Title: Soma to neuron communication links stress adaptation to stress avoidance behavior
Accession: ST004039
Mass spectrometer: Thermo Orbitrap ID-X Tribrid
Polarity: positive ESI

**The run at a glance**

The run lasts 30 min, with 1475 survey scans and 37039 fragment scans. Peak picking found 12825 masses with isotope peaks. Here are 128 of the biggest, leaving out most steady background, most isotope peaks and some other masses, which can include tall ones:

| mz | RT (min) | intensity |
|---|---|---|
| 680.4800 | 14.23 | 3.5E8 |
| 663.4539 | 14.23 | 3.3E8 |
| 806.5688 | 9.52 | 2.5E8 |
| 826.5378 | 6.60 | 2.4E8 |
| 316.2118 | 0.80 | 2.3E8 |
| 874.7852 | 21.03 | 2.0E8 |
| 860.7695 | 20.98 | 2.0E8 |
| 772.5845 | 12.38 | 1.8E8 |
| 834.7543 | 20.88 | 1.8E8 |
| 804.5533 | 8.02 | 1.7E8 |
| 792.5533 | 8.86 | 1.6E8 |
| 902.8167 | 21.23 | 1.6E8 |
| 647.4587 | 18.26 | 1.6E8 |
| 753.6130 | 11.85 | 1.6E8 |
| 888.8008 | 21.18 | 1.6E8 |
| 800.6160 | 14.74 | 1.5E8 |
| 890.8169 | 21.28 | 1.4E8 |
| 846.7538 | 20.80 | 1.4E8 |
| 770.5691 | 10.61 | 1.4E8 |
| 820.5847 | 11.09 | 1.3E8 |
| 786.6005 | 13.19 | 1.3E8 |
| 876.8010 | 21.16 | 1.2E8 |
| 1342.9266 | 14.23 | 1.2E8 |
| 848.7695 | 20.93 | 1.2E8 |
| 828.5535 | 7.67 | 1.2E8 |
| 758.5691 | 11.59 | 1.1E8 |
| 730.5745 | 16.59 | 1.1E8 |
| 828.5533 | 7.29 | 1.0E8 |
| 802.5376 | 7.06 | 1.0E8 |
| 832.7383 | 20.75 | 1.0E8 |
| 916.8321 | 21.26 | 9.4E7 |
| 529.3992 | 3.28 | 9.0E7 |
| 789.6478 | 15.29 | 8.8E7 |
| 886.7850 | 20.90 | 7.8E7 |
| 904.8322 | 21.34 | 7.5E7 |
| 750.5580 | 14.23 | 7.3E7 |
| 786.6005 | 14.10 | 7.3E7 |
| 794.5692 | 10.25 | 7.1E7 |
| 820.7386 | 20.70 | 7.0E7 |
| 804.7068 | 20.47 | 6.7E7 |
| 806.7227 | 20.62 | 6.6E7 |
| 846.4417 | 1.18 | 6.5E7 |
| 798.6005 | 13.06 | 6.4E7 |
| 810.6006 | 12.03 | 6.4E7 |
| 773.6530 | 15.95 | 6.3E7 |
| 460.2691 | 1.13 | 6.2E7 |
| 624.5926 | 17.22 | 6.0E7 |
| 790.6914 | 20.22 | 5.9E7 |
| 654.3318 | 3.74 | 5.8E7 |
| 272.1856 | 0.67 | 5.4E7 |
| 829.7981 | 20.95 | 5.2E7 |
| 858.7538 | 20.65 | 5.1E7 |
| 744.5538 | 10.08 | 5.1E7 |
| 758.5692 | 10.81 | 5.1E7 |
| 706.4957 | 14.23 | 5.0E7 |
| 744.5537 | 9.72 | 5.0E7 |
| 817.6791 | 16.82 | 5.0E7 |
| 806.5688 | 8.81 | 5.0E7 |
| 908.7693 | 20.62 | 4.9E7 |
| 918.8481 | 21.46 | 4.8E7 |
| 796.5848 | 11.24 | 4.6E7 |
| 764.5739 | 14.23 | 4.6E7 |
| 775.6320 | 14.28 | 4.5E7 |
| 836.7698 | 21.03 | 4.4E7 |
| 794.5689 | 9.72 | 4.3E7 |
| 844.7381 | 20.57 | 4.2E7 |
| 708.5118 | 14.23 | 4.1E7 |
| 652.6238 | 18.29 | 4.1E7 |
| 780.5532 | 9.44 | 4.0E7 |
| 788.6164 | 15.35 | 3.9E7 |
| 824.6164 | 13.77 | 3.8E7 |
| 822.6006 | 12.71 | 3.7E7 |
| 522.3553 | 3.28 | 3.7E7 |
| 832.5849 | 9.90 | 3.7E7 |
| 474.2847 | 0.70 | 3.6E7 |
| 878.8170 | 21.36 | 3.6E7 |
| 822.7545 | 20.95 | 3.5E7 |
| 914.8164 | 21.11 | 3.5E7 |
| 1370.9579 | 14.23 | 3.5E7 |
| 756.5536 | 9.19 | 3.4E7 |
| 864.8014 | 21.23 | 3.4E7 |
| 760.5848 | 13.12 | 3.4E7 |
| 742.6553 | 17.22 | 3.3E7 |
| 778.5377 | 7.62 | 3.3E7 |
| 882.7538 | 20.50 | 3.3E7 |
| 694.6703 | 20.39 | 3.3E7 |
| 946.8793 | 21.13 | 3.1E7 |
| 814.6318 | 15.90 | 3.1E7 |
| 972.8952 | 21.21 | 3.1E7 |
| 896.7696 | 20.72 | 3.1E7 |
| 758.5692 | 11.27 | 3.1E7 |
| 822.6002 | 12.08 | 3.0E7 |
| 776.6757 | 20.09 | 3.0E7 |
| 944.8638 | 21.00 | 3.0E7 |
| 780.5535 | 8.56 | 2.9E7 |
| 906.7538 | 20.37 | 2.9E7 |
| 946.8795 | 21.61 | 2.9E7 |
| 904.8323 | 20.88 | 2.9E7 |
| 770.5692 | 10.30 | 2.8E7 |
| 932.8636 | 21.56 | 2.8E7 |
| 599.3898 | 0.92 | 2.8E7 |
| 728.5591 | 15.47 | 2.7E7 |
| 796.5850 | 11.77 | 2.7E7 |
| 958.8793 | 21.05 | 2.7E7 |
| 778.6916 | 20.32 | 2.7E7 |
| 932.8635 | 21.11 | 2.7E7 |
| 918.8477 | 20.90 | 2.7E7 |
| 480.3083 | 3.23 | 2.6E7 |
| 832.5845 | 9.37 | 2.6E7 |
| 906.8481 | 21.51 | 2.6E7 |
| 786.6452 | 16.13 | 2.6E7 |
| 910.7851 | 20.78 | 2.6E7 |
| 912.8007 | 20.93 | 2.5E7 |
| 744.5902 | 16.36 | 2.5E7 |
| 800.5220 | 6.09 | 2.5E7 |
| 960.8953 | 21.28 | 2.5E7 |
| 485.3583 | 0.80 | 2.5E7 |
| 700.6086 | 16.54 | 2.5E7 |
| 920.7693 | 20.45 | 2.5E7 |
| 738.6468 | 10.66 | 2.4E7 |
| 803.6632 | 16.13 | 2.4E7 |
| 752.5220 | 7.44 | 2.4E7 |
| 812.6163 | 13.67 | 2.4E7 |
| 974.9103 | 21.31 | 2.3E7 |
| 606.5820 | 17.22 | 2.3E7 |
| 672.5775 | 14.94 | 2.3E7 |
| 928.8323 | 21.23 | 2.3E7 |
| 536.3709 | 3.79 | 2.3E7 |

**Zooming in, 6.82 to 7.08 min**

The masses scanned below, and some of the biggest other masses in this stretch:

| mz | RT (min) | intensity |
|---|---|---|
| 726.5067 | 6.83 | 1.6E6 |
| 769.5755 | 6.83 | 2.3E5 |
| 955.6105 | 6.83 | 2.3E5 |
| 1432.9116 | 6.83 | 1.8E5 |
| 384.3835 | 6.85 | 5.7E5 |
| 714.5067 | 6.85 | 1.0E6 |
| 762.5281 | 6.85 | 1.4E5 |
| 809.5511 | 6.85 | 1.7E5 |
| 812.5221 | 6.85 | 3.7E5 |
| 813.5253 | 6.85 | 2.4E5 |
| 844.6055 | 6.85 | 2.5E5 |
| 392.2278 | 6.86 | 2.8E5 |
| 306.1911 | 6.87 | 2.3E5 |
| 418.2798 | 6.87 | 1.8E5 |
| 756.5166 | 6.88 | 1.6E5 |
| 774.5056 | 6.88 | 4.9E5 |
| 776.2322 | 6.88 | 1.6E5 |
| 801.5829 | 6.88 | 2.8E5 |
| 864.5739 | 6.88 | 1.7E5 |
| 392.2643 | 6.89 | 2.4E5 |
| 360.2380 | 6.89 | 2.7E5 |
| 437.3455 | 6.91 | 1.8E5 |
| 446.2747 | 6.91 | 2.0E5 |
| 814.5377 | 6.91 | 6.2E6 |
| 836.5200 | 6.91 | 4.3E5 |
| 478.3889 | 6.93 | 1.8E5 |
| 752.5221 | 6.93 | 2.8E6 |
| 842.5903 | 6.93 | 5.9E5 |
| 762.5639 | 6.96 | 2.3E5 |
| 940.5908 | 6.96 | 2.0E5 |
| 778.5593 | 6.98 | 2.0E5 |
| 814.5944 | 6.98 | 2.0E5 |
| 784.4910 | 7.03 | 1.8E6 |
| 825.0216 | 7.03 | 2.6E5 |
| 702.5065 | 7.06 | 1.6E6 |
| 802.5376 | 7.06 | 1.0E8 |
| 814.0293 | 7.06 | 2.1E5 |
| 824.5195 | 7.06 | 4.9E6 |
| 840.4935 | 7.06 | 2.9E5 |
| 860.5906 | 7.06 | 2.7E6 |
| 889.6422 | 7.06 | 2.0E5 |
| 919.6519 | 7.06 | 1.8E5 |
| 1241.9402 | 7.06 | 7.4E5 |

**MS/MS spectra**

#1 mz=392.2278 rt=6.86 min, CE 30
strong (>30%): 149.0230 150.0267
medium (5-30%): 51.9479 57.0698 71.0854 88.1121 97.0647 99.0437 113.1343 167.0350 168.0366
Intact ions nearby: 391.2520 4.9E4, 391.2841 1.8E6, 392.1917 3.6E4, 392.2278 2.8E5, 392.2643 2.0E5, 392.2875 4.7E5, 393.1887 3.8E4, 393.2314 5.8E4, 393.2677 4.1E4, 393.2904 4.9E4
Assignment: Ion formula probably C18H34NO8+. This spectrum alone may not be enough to confirm it. The spectrum may be mixed.

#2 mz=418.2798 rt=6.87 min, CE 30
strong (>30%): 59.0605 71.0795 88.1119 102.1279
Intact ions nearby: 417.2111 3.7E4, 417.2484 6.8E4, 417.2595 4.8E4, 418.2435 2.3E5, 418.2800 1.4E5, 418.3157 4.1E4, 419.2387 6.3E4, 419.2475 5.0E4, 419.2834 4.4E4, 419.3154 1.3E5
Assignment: Ion formula probably C21H40NO7+. A better scan would help confirm this. The spectrum may be mixed.

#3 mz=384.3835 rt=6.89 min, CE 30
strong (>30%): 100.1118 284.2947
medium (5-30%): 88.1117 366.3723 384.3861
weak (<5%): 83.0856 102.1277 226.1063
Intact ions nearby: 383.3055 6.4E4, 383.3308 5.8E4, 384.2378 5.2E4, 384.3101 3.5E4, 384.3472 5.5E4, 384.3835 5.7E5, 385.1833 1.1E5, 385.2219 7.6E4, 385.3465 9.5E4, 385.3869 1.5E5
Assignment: Likely formula C24H49NO2 ([M+H]+, ion C24H50NO2+). Class: Fatty Acyls.

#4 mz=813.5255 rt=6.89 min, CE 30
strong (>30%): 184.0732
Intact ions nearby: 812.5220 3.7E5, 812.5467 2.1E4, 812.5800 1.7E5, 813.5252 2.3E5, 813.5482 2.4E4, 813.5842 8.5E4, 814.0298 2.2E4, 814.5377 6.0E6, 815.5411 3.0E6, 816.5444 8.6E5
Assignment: Ion formula C45H76NNaO8P+; adduct and structure open. Class: Glycerophospholipids. The selected precursor is its M+1 isotope peak.

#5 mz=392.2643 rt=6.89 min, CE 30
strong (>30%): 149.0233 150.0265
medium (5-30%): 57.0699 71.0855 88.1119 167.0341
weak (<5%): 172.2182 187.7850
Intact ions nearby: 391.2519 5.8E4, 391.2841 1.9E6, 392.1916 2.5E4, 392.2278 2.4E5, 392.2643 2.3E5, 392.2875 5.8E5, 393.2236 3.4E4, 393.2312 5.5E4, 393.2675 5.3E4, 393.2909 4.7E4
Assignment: Ion formula probably C19H38NO7+. Another ion of the same compound would help confirm this. The spectrum may be mixed.

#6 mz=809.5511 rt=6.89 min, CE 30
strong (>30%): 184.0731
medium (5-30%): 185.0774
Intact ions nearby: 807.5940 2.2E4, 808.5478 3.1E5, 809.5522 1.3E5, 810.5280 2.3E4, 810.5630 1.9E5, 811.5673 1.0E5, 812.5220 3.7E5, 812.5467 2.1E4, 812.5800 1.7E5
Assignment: Ion formula probably C45H79NO9P+.

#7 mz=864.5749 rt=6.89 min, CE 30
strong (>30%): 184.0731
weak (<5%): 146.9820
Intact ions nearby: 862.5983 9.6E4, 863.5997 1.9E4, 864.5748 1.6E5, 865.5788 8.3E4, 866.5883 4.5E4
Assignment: Likely formula C48H82NO10P ([M+H]+, ion C48H83NO10P+).

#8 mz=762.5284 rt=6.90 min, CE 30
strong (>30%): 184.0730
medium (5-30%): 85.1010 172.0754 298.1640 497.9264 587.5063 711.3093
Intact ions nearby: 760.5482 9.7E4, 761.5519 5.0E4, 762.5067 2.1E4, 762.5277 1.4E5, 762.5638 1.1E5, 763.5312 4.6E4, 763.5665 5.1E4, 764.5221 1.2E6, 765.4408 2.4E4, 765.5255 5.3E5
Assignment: Likely the lipid PS 34:1 (C40H76NO10P, [M+H]+).

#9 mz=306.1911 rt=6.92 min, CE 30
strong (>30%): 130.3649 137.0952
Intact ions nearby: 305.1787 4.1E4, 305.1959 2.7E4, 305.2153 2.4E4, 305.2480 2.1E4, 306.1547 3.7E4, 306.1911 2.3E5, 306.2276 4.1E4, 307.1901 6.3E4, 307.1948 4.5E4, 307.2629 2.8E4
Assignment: Ion formula C14H28NO6+; adduct and structure open. A better scan would help confirm this.

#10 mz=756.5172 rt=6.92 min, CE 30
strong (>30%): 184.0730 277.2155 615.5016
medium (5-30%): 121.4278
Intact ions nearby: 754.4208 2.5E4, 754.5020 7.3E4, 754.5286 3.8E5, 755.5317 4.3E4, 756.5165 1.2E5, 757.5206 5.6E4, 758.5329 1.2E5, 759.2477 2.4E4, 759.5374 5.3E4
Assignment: Ion formula probably C41H75NO9P+. Class: Glycerophospholipids. A better scan would help confirm this.

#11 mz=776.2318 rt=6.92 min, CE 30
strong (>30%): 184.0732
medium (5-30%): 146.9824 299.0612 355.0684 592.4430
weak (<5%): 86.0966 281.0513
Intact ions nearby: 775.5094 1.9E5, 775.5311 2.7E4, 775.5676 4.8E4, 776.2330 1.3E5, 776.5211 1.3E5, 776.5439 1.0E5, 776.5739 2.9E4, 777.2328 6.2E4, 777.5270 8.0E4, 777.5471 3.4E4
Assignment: Reads as siloxane background ion. A better scan would help confirm this. The spectrum may be mixed.

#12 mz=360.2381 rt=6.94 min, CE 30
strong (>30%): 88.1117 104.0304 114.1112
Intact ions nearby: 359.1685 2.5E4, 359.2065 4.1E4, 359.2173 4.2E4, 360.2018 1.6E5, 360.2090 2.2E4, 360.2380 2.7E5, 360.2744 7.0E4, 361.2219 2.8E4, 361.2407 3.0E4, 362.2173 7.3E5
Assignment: Ion formula probably C18H34NO6+. A better scan would help confirm this. The spectrum may be mixed.

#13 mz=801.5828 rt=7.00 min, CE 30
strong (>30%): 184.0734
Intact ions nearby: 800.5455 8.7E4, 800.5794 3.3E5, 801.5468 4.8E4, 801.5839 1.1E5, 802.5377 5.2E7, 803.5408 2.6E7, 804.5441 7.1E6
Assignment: Tentatively the lipid PC 36:3;O (C44H82NO9P, [M+H]+). The selected precursor is its M+1 isotope peak.

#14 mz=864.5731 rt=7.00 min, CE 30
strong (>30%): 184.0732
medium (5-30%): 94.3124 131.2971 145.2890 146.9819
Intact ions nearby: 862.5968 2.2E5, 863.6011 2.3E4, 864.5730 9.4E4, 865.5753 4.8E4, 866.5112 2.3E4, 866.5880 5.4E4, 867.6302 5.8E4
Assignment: Ion formula probably C46H84NNaO10P+. Another ion of the same compound would help confirm this.

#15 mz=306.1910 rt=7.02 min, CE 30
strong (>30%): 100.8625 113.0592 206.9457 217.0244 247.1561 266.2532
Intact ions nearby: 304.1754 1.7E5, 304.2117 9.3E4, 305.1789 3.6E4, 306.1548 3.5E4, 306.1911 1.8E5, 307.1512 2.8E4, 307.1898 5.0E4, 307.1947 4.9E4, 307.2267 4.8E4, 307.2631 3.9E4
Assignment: Ion formula probably C14H28NO6+. A better scan would help confirm this. Much of the strong signal is not assigned to this ion.

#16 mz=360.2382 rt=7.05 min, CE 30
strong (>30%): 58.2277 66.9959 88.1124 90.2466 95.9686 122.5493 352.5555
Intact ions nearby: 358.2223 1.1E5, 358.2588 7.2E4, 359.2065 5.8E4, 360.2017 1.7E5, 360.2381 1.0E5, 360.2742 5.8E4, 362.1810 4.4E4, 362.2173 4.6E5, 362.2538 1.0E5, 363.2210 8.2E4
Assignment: Ion formula probably C18H34NO6+. A better scan would help confirm this. Much of the strong signal is not assigned to this ion. The spectrum may be mixed.

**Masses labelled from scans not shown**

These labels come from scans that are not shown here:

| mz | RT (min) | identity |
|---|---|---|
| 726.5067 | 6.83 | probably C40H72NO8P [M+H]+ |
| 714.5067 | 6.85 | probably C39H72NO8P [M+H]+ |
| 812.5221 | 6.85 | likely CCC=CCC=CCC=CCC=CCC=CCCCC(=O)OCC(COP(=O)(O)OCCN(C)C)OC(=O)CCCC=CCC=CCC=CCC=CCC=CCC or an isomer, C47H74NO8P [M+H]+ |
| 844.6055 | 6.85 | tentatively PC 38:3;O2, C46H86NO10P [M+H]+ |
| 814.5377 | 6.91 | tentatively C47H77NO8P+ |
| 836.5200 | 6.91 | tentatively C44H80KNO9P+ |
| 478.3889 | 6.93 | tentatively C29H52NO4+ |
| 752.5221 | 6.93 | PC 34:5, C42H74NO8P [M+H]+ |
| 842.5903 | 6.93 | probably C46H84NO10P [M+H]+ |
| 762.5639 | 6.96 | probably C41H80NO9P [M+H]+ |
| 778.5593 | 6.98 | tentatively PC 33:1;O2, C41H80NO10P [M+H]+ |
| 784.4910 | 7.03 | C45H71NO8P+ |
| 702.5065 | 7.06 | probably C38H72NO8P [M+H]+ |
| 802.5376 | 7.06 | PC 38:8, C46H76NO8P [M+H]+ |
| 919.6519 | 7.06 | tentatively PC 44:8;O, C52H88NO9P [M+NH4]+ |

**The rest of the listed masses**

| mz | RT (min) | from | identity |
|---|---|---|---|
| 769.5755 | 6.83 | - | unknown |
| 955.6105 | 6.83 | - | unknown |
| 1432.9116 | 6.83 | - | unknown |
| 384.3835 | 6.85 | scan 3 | probably C24H49NO2 [M+H]+ |
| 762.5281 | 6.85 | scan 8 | likely PS 34:1, C40H76NO10P [M+H]+ |
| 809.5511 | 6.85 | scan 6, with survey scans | probably an isotope peak of 808.5477 |
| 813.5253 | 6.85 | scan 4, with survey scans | probably an isotope peak of 812.5221 |
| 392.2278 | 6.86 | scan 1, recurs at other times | tentatively C18H34NO8+ (the spectrum may be mixed) (perhaps background, or a peak's tail) |
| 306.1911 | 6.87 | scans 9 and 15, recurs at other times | probably C14H28NO6+ (perhaps background, or a peak's tail) |
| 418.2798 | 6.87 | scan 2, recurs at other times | tentatively C21H40NO7+ (the spectrum may be mixed) (perhaps background, or a peak's tail) |
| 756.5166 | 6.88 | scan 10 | tentatively C41H75NO9P+ |
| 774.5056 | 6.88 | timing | probably [M+Na]+ of the molecule that gives 752.5221 (PC 34:5) |
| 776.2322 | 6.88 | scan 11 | probably a siloxane background ion |
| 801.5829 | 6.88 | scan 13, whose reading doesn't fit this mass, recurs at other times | unknown (perhaps background, or a peak's tail) |
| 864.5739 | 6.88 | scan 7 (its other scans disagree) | probably C48H82NO10P [M+H]+ |
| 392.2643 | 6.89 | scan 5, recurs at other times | tentatively C19H38NO7+ (the spectrum may be mixed) (perhaps background, or a peak's tail) |
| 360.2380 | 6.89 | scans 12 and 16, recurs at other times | tentatively C18H34NO6+ (the spectrum may be mixed) (perhaps background, or a peak's tail) |
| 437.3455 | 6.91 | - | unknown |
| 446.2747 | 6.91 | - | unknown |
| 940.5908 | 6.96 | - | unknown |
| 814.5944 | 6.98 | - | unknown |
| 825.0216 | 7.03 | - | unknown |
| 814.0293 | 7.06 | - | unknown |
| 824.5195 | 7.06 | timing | probably [M+Na]+ of the molecule that gives 802.5376 (PC 38:8) |
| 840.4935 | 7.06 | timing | probably [M+K]+ of the molecule that gives 802.5376 (PC 38:8) |
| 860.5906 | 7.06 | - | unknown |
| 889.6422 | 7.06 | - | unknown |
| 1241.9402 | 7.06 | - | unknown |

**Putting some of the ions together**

- At 6.93 min, 2 masses probably come from one molecule, PC 34:5 (C42H74NO8P): 752.5221 [M+H]+ and 774.5056 [M+Na]+.
- At 7.06 min, 3 masses probably come from one molecule, PC 38:8 (C46H76NO8P): 802.5376 [M+H]+, 824.5195 [M+Na]+ and 840.4935 [M+K]+.